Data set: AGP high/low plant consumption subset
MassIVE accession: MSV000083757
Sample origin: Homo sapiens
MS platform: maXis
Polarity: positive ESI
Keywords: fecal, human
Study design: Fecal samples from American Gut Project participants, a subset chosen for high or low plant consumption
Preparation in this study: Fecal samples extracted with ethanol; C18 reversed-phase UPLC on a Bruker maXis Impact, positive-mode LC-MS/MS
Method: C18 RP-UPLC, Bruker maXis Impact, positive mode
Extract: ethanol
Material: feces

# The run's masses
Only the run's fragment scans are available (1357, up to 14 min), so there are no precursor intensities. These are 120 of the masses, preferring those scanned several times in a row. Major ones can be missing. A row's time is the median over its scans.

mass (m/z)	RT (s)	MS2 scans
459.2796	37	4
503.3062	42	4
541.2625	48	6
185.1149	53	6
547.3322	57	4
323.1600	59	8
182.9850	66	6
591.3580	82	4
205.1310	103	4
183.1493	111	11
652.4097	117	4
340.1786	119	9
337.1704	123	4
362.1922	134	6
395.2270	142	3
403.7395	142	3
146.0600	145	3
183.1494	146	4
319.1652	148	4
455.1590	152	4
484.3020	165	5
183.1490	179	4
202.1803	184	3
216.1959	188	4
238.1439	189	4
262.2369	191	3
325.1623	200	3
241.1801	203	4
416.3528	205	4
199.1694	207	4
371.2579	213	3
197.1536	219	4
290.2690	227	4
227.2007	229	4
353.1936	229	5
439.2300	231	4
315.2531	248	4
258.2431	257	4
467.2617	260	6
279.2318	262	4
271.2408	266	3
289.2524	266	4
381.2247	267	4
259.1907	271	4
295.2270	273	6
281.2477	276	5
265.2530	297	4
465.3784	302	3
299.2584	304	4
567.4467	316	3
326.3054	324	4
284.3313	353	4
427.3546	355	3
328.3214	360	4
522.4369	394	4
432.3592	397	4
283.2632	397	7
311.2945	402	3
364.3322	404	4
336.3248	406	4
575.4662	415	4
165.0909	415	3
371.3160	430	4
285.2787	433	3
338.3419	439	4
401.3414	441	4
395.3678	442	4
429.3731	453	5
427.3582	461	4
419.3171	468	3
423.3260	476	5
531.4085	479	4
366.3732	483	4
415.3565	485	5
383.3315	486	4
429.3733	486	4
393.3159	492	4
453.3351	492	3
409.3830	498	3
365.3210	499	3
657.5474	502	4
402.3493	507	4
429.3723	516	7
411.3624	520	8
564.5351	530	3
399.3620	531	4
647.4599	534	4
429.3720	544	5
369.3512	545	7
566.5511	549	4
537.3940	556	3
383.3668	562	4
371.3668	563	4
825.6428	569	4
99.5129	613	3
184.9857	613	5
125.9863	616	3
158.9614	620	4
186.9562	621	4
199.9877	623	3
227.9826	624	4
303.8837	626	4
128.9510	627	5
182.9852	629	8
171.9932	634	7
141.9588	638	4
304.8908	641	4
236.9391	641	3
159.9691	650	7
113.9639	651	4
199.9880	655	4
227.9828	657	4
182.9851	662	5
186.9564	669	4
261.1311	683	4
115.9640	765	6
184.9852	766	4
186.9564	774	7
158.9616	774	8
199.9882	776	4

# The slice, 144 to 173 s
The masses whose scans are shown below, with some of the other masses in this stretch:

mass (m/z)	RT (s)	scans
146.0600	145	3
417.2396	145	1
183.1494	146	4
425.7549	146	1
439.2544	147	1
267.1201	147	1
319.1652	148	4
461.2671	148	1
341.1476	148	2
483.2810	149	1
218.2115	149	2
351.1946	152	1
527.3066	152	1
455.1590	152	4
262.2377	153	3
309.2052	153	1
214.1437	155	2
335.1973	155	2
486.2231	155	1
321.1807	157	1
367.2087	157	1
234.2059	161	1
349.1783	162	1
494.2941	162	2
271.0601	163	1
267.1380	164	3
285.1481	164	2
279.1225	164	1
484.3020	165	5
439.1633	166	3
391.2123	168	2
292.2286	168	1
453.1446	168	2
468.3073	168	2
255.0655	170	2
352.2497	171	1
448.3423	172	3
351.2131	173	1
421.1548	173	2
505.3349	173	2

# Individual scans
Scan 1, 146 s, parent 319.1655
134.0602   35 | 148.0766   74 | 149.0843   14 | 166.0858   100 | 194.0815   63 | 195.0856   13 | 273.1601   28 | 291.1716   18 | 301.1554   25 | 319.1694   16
Ion C17H23N2O4+, likely [M+H]+ of C17H22N2O4; structure open.
Peaks:
  134.0602 C8H8NO+
  148.0766 C9H10NO+
  149.0843 C9H11NO+•
  166.0858 C9H12NO2+
  194.0815 C10H12NO3+
  273.1601 C16H21N2O2+ loss of CH2O2
  291.1716 C16H23N2O3+ loss of CO
  301.1554 C17H21N2O3+ loss of H2O

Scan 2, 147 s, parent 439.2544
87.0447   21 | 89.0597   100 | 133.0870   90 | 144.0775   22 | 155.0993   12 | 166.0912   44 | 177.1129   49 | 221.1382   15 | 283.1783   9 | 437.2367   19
Low-mass fragments fit 89.0597 C4H9O2+, 87.0447 C4H7O2+. Possible markers: 89.0597 (polyethylene glycol unit). No formula scored well. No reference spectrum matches.

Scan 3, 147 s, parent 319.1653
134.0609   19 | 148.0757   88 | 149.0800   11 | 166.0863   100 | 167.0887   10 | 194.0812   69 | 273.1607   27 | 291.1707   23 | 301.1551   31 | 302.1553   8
Ion C17H23N2O4+, likely [M+H]+ of C17H22N2O4; structure open.
Peaks:
  134.0609 C8H8NO+
  148.0757 C9H10NO+
  166.0863 C9H12NO2+
  194.0812 C10H12NO3+
  273.1607 C16H21N2O2+ loss of CH2O2
  291.1707 C16H23N2O3+ loss of CO
  301.1551 C17H21N2O3+ loss of H2O

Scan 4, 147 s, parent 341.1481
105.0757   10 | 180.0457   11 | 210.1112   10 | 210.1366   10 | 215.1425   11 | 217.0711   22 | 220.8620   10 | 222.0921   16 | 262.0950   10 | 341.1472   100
Appears at about the same time as scan 1, and together they fit one molecule, C17H22N2O4, as [M+H]+ there and [M+Na]+ here. That would make the ion C17H22N2NaO4+.

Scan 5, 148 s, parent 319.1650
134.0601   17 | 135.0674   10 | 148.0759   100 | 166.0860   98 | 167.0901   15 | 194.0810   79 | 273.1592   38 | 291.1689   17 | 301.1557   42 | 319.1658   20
Ion C17H23N2O4+, likely [M+H]+ of C17H22N2O4; structure open.
Peaks:
  134.0601 C8H8NO+
  148.0759 C9H10NO+
  166.0860 C9H12NO2+
  194.0810 C10H12NO3+
  273.1592 C16H21N2O2+ loss of CH2O2
  301.1557 C17H21N2O3+ loss of H2O
  319.1658 C17H23N2O4+ precursor

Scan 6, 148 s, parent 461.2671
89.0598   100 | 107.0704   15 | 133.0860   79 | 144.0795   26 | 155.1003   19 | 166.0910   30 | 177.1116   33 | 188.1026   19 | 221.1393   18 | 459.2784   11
Low-mass fragments fit 133.0860 C6H13O3+, 107.0704 C4H11O3+, 89.0598 C4H9O2+. Possible markers: 133.0860 (polyethylene glycol unit), 89.0598 (polyethylene glycol unit). No formula scored well. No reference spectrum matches.

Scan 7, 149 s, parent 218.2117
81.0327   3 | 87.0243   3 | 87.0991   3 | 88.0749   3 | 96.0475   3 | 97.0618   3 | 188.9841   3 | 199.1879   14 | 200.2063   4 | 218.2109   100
Best ion formula, uncertain: C12H28NO2+. This scan alone may not settle the call.

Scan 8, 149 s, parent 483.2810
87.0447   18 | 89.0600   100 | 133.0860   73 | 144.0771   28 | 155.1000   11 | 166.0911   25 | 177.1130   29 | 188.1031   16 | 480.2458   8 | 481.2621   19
Low-mass fragments fit 133.0860 C6H13O3+, 89.0600 C4H9O2+, 87.0447 C4H7O2+. Possible markers: 133.0860 (polyethylene glycol unit), 89.0600 (polyethylene glycol unit). No formula scored well. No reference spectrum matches.

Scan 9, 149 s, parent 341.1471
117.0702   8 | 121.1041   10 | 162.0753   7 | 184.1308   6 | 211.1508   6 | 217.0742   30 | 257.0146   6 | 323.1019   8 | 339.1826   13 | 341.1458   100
Elutes with scan 1, and together they fit one molecule, C17H22N2O4, as [M+H]+ there and [M+Na]+ here. So this ion is probably C17H22N2NaO4+.

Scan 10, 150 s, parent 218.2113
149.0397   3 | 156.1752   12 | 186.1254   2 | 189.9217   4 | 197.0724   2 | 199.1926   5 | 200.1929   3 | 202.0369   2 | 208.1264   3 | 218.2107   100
Best ion formula, uncertain: C12H28NO2+.

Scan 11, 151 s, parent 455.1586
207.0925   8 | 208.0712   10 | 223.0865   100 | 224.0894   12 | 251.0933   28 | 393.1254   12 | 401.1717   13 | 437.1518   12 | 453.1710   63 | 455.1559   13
Ion C22H24ClN6O3+, likely [M+H]+ of C22H23ClN6O3; structure open. Class: Azoles. This scan alone may not settle the call.
Possible structures for C22H23ClN6O3 [M+H]+ (probability):
  CC(O)CC(O)c1nc(Cl)c(CO)n1Cc1ccc(-c2ccccc2-c2nn[nH]n2)cc1 (in silico), p=0.12
  not listed, p=0.88
Peaks:
  207.0925 C14H11N2+
  208.0712 C9H10N3O3+
  223.0865 C14H11N2O+
  251.0933 C14H11N4O+
  401.1717 C22H21N6O2+
  455.1559 C22H24ClN6O3+ precursor

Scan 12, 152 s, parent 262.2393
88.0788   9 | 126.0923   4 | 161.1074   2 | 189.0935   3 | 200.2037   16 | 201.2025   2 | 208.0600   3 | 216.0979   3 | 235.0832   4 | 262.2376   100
No formula scored well. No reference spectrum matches.

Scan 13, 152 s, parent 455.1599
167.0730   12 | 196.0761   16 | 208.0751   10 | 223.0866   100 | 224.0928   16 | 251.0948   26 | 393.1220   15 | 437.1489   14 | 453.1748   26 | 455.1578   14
Ion C22H24ClN6O3+, likely [M+H]+ of C22H23ClN6O3; structure open.
Peaks:
  167.0730 C12H9N+•
  196.0761 C13H10NO+
  208.0751 C14H10NO+
  223.0866 C14H11N2O+
  251.0948 C13H16ClN2O+
  393.1220 C20H18ClN6O+ loss of C2H6O2
  437.1489 C22H22ClN6O2+ loss of H2O
  455.1578 C22H24ClN6O3+ precursor

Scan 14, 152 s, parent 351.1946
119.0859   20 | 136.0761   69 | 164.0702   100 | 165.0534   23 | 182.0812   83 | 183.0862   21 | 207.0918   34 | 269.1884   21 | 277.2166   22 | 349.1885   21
Low-mass fragments fit 136.0761 C8H10NO+, 119.0859 C9H11+. Possible markers: 136.0761 (tyrosine immonium). No formula scored well. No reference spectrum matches.

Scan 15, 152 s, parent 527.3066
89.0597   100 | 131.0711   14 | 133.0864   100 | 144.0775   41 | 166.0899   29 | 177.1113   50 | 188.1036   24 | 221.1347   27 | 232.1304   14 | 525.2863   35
Low-mass fragments fit 133.0864 C6H13O3+, 131.0711 C6H11O3+, 89.0597 C4H9O2+. Possible markers: 133.0864 (polyethylene glycol unit), 89.0597 (polyethylene glycol unit). No formula scored well. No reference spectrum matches.

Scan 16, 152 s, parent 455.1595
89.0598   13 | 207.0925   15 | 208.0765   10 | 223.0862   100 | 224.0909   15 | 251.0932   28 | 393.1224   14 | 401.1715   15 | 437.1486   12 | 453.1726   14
Ion C22H24ClN6O3+, likely [M+H]+ of C22H23ClN6O3; structure open.
Peaks:
  207.0925 C14H11N2+
  208.0765 C14H10NO+
  223.0862 C14H11N2O+
  251.0932 C14H11N4O+
  393.1224 C20H18ClN6O+ loss of C2H6O2
  401.1715 C22H21N6O2+
  437.1486 C22H22ClN6O2+ loss of H2O

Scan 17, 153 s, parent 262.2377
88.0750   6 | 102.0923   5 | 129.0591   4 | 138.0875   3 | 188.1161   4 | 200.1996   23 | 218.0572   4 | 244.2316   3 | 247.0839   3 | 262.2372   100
The ion is C14H32NO3+. This scan alone may not settle the call.

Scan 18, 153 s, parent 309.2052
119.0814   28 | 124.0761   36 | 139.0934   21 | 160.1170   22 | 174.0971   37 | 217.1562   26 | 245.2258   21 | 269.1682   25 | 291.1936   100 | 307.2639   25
Best ion formula, uncertain: C18H29O4+. This spectrum alone may not be enough to confirm it. Some main peaks are unassigned, so the spectrum may be mixed.

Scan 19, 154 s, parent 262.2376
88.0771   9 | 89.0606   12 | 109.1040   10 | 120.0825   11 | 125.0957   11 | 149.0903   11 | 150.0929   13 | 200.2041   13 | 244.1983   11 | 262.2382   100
The ion is C14H32NO3+. This scan alone may not settle the call.

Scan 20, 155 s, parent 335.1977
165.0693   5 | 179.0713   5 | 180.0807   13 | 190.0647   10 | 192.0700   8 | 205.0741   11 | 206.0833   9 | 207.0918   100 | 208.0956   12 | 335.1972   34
Likely CN1CCN(Cc2ccc(-c3ccccc3-c3nn[nH]n3)cc2)CC1 (C19H22N6, [M+H]+). Class: Benzene and substituted derivatives.
Possible structures for C19H22N6 [M+H]+ (probability):
  CN1CCN(Cc2ccc(-c3ccccc3-c3nn[nH]n3)cc2)CC1, p=0.73
  CCCCC(N)=NCc1ccc(-c2ccccc2-c2nn[nH]n2)cc1, p=0.03
  not listed, p=0.24
Peaks:
  165.0693 C13H9+
  180.0807 C13H10N+
  190.0647 C14H8N+
  207.0918 C14H11N2+
  335.1972 C19H23N6+ precursor

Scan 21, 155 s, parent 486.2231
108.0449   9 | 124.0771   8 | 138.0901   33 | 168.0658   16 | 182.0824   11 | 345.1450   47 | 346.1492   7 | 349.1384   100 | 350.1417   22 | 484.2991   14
Low-mass fragments fit 168.0658 C8H10NO3+, 108.0449 C6H6NO+. No formula scored well. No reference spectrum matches.

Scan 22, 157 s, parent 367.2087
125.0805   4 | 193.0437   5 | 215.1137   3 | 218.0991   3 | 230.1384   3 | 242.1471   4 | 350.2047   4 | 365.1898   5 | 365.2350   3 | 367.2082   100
Best ion formula, uncertain: C18H32NaO6+. This spectrum alone may not be enough to confirm it.

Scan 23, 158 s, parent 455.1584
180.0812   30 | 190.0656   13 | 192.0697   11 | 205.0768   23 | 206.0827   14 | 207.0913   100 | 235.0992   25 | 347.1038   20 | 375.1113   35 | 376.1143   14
Ion C22H24ClN6O3+, likely [M+H]+ of C22H23ClN6O3; structure open. Class: Azoles.
Possible structures for C22H23ClN6O3 [M+H]+ (probability):
  CC(O)CC(O)c1nc(Cl)c(CO)n1Cc1ccc(-c2ccccc2-c2nn[nH]n2)cc1 (in silico), p=0.17
  not listed, p=0.83
Peaks:
  180.0812 C13H10N+
  190.0656 C14H8N+
  192.0697 C12H13Cl+•
  205.0768 C14H9N2+
  207.0913 C14H11N2+
  235.0992 C13H16ClN2+
  375.1113 C20H16ClN6+

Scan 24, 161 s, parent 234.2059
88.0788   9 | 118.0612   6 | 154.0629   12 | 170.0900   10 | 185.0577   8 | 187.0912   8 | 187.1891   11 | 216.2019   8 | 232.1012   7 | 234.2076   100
The ion is C12H28NO3+. This scan alone may not settle the call.

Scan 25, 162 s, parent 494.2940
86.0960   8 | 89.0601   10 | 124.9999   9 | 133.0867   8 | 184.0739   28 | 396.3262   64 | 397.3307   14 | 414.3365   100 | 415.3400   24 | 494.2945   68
Ion C27H44NO5S+, likely [M+H]+ of C27H43NO5S; structure open. This scan alone may not settle the call.
Peaks:
  86.0960 C5H12N+
  396.3262 C27H42NO+ loss of H2O4S
  414.3365 C27H44NO2+ loss of SO3
  494.2945 C27H44NO5S+ precursor

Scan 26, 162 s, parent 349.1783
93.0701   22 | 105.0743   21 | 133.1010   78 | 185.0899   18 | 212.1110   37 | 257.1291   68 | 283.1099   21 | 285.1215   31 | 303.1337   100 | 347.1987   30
Low-mass fragments fit 133.1010 C10H13+, 93.0701 C7H9+. No formula scored well. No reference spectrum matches.

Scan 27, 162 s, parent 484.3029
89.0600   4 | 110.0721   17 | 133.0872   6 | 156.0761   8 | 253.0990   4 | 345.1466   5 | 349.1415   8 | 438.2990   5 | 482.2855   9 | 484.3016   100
Precursor loses CH2O2 to 438.2990. Low-mass fragments fit 89.0600 C4H9O2+. Possible markers: 89.0600 (polyethylene glycol unit). No formula scored well. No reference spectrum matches.

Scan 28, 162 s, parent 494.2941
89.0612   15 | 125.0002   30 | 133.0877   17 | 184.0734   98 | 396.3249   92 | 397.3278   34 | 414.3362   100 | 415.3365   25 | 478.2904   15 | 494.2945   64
Precursor loses SO3 to 414.3362. No formula scored well. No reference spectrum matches.

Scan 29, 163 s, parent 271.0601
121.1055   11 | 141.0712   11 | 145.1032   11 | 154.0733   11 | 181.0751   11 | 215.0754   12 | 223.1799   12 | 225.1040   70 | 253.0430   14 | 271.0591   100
No formula scored well. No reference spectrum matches.

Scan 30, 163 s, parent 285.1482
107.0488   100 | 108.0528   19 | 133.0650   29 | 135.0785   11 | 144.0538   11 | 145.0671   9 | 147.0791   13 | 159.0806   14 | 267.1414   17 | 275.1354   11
The ion is C18H21O3+. This ion alone may not settle the call.
Peaks:
  107.0488 C7H7O+
  133.0650 C9H9O+
  159.0806 C11H11O+

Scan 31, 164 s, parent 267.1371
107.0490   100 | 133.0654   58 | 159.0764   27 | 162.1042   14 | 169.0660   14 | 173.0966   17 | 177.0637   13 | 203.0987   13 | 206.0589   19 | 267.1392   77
The ion is C18H19O2+.
Possible structures (probability):
  Enterodiol, OCC(Cc1cccc(O)c1)C(CO)Cc1cccc(O)c1 as [M+H-2H2O]+, p=0.26
  Dienestrol, CC=C(C(=CC)c1ccc(O)cc1)c1ccc(O)cc1 as [M+H]+, p=0.03
  not listed, p=0.71
Peaks:
  107.0490 C7H7O+
  133.0654 C9H9O+
  162.1042 C11H14O+•
  173.0966 C12H13O+ loss of C6H6O
  267.1392 C18H19O2+ precursor

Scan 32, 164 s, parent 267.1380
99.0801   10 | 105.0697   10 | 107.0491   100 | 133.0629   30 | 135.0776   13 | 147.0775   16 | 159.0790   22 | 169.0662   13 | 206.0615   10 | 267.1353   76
Low-mass fragments fit 105.0697 C8H9+. No formula scored well. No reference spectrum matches.

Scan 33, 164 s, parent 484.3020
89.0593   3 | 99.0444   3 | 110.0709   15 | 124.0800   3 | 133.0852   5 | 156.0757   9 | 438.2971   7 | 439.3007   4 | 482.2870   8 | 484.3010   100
Precursor loses CH2O2 to 438.2971. Low-mass fragments fit 110.0709 C5H8N3+, 99.0444 C5H7O2+, 89.0593 C4H9O2+. Possible markers: 110.0709 (histidine immonium), 89.0593 (polyethylene glycol unit). No formula scored well. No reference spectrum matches.

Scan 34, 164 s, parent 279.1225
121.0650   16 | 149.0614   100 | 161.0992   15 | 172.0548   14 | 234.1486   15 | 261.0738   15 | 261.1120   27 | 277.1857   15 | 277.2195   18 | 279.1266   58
Precursor loses H2O to 261.1120. Low-mass fragments fit 121.0650 C8H9O+. No formula scored well. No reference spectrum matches.

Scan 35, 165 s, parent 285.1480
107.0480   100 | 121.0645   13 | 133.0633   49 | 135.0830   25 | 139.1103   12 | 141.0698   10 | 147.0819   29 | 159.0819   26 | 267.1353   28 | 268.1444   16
The ion is C18H21O3+.

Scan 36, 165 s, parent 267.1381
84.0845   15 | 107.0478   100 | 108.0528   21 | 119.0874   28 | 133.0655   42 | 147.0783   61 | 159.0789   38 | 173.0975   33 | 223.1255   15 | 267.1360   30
The ion is C18H19O2+.

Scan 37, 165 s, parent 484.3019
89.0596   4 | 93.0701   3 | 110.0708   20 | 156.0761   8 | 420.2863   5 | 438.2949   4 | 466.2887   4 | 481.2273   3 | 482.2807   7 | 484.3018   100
Precursor loses CH2O2 + H2O to 420.2863. Low-mass fragments fit 110.0708 C5H8N3+, 93.0701 C7H9+, 89.0596 C4H9O2+. Possible markers: 110.0708 (histidine immonium), 89.0596 (polyethylene glycol unit). No formula scored well. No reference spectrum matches.

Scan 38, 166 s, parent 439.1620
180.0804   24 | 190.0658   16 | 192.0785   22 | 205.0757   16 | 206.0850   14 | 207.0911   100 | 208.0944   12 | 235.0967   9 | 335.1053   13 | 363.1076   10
[M+H]+ of C22H23ClN6O2; a weak lead is CC(O)CCc1nc(Cl)c(CO)n1Cc1ccc(-c2ccccc2-c2nn[nH]n2)cc1 or something close to it.
Possible structures for C22H23ClN6O2 [M+H]+ (probability):
  CC(O)CCc1nc(Cl)c(CO)n1Cc1ccc(-c2ccccc2-c2nn[nH]n2)cc1, p=0.41
  CCCC(O)c1nc(Cl)c(CO)n1Cc1ccc(-c2ccccc2-c2nn[nH]n2)cc1, p=0.06
  not listed, p=0.53
Peaks:
  180.0804 C13H10N+
  190.0658 C14H8N+
  192.0785 C8H15ClNO2+
  205.0757 C14H9N2+
  207.0911 C14H11N2+
  235.0967 C8H16ClN4O2+
  335.1053 C19H16ClN4+

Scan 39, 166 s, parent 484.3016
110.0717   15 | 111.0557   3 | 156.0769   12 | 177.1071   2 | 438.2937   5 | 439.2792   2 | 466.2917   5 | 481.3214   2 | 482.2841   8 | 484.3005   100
Precursor loses H2O to 466.2917, CH3NO to 439.2792. Low-mass fragments fit 156.0769 C6H10N3O2+, 111.0557 C5H7N2O+. No formula scored well. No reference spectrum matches.

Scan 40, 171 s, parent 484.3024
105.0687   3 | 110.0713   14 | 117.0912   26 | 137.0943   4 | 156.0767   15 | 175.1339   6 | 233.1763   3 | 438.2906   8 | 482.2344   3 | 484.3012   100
Low-mass fragments fit 156.0767 C6H10N3O2+, 117.0912 C6H13O2+, 110.0713 C5H8N3+. Possible markers: 110.0713 (histidine immonium). No formula scored well. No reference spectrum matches.

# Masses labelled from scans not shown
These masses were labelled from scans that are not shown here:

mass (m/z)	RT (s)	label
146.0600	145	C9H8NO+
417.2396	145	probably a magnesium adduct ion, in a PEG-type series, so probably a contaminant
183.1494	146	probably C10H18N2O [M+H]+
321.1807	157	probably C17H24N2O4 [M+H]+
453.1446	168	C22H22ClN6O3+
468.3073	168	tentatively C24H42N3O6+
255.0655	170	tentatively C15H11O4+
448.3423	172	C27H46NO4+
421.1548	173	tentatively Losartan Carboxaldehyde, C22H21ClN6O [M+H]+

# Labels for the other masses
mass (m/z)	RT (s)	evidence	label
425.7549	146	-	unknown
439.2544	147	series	probably an ethoxylated polymer, one of a series with steps of C2H4O
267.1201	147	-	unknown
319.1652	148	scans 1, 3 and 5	probably C17H22N2O4 [M+H]+
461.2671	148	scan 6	unknown
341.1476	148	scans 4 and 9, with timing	probably [M+Na]+ of the molecule that gives 319.1652 (C17H22N2O4)
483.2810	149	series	probably an ethoxylated polymer, one of a series with steps of C2H4O
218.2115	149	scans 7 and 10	tentatively C12H28NO2+
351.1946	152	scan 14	unknown
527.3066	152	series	probably an ethoxylated polymer, one of a series with steps of C2H4O
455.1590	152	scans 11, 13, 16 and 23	probably C22H23ClN6O3 [M+H]+
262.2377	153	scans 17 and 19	probably C14H32NO3+
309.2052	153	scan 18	tentatively C18H29O4+ (the spectrum may be mixed)
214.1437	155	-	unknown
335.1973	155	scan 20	likely CN1CCN(Cc2ccc(-c3ccccc3-c3nn[nH]n3)cc2)CC1, C19H22N6 [M+H]+
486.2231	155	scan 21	unknown
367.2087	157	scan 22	tentatively C18H32NaO6+
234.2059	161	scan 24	probably C12H28NO3+
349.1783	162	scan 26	unknown
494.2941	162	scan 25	probably C27H43NO5S [M+H]+
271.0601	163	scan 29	unknown
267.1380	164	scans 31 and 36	C18H19O2+
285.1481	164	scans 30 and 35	probably C18H21O3+
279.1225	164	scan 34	unknown
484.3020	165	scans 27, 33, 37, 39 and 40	unknown
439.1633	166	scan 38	tentatively CC(O)CCc1nc(Cl)c(CO)n1Cc1ccc(-c2ccccc2-c2nn[nH]n2)cc1 or an isomer, C22H23ClN6O2 [M+H]+
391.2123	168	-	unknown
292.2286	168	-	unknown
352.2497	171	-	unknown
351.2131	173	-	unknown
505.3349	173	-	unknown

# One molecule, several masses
- At 148 s, 2 masses probably come from one molecule, C17H22N2O4: 319.1652 [M+H]+ and 341.1476 [M+Na]+.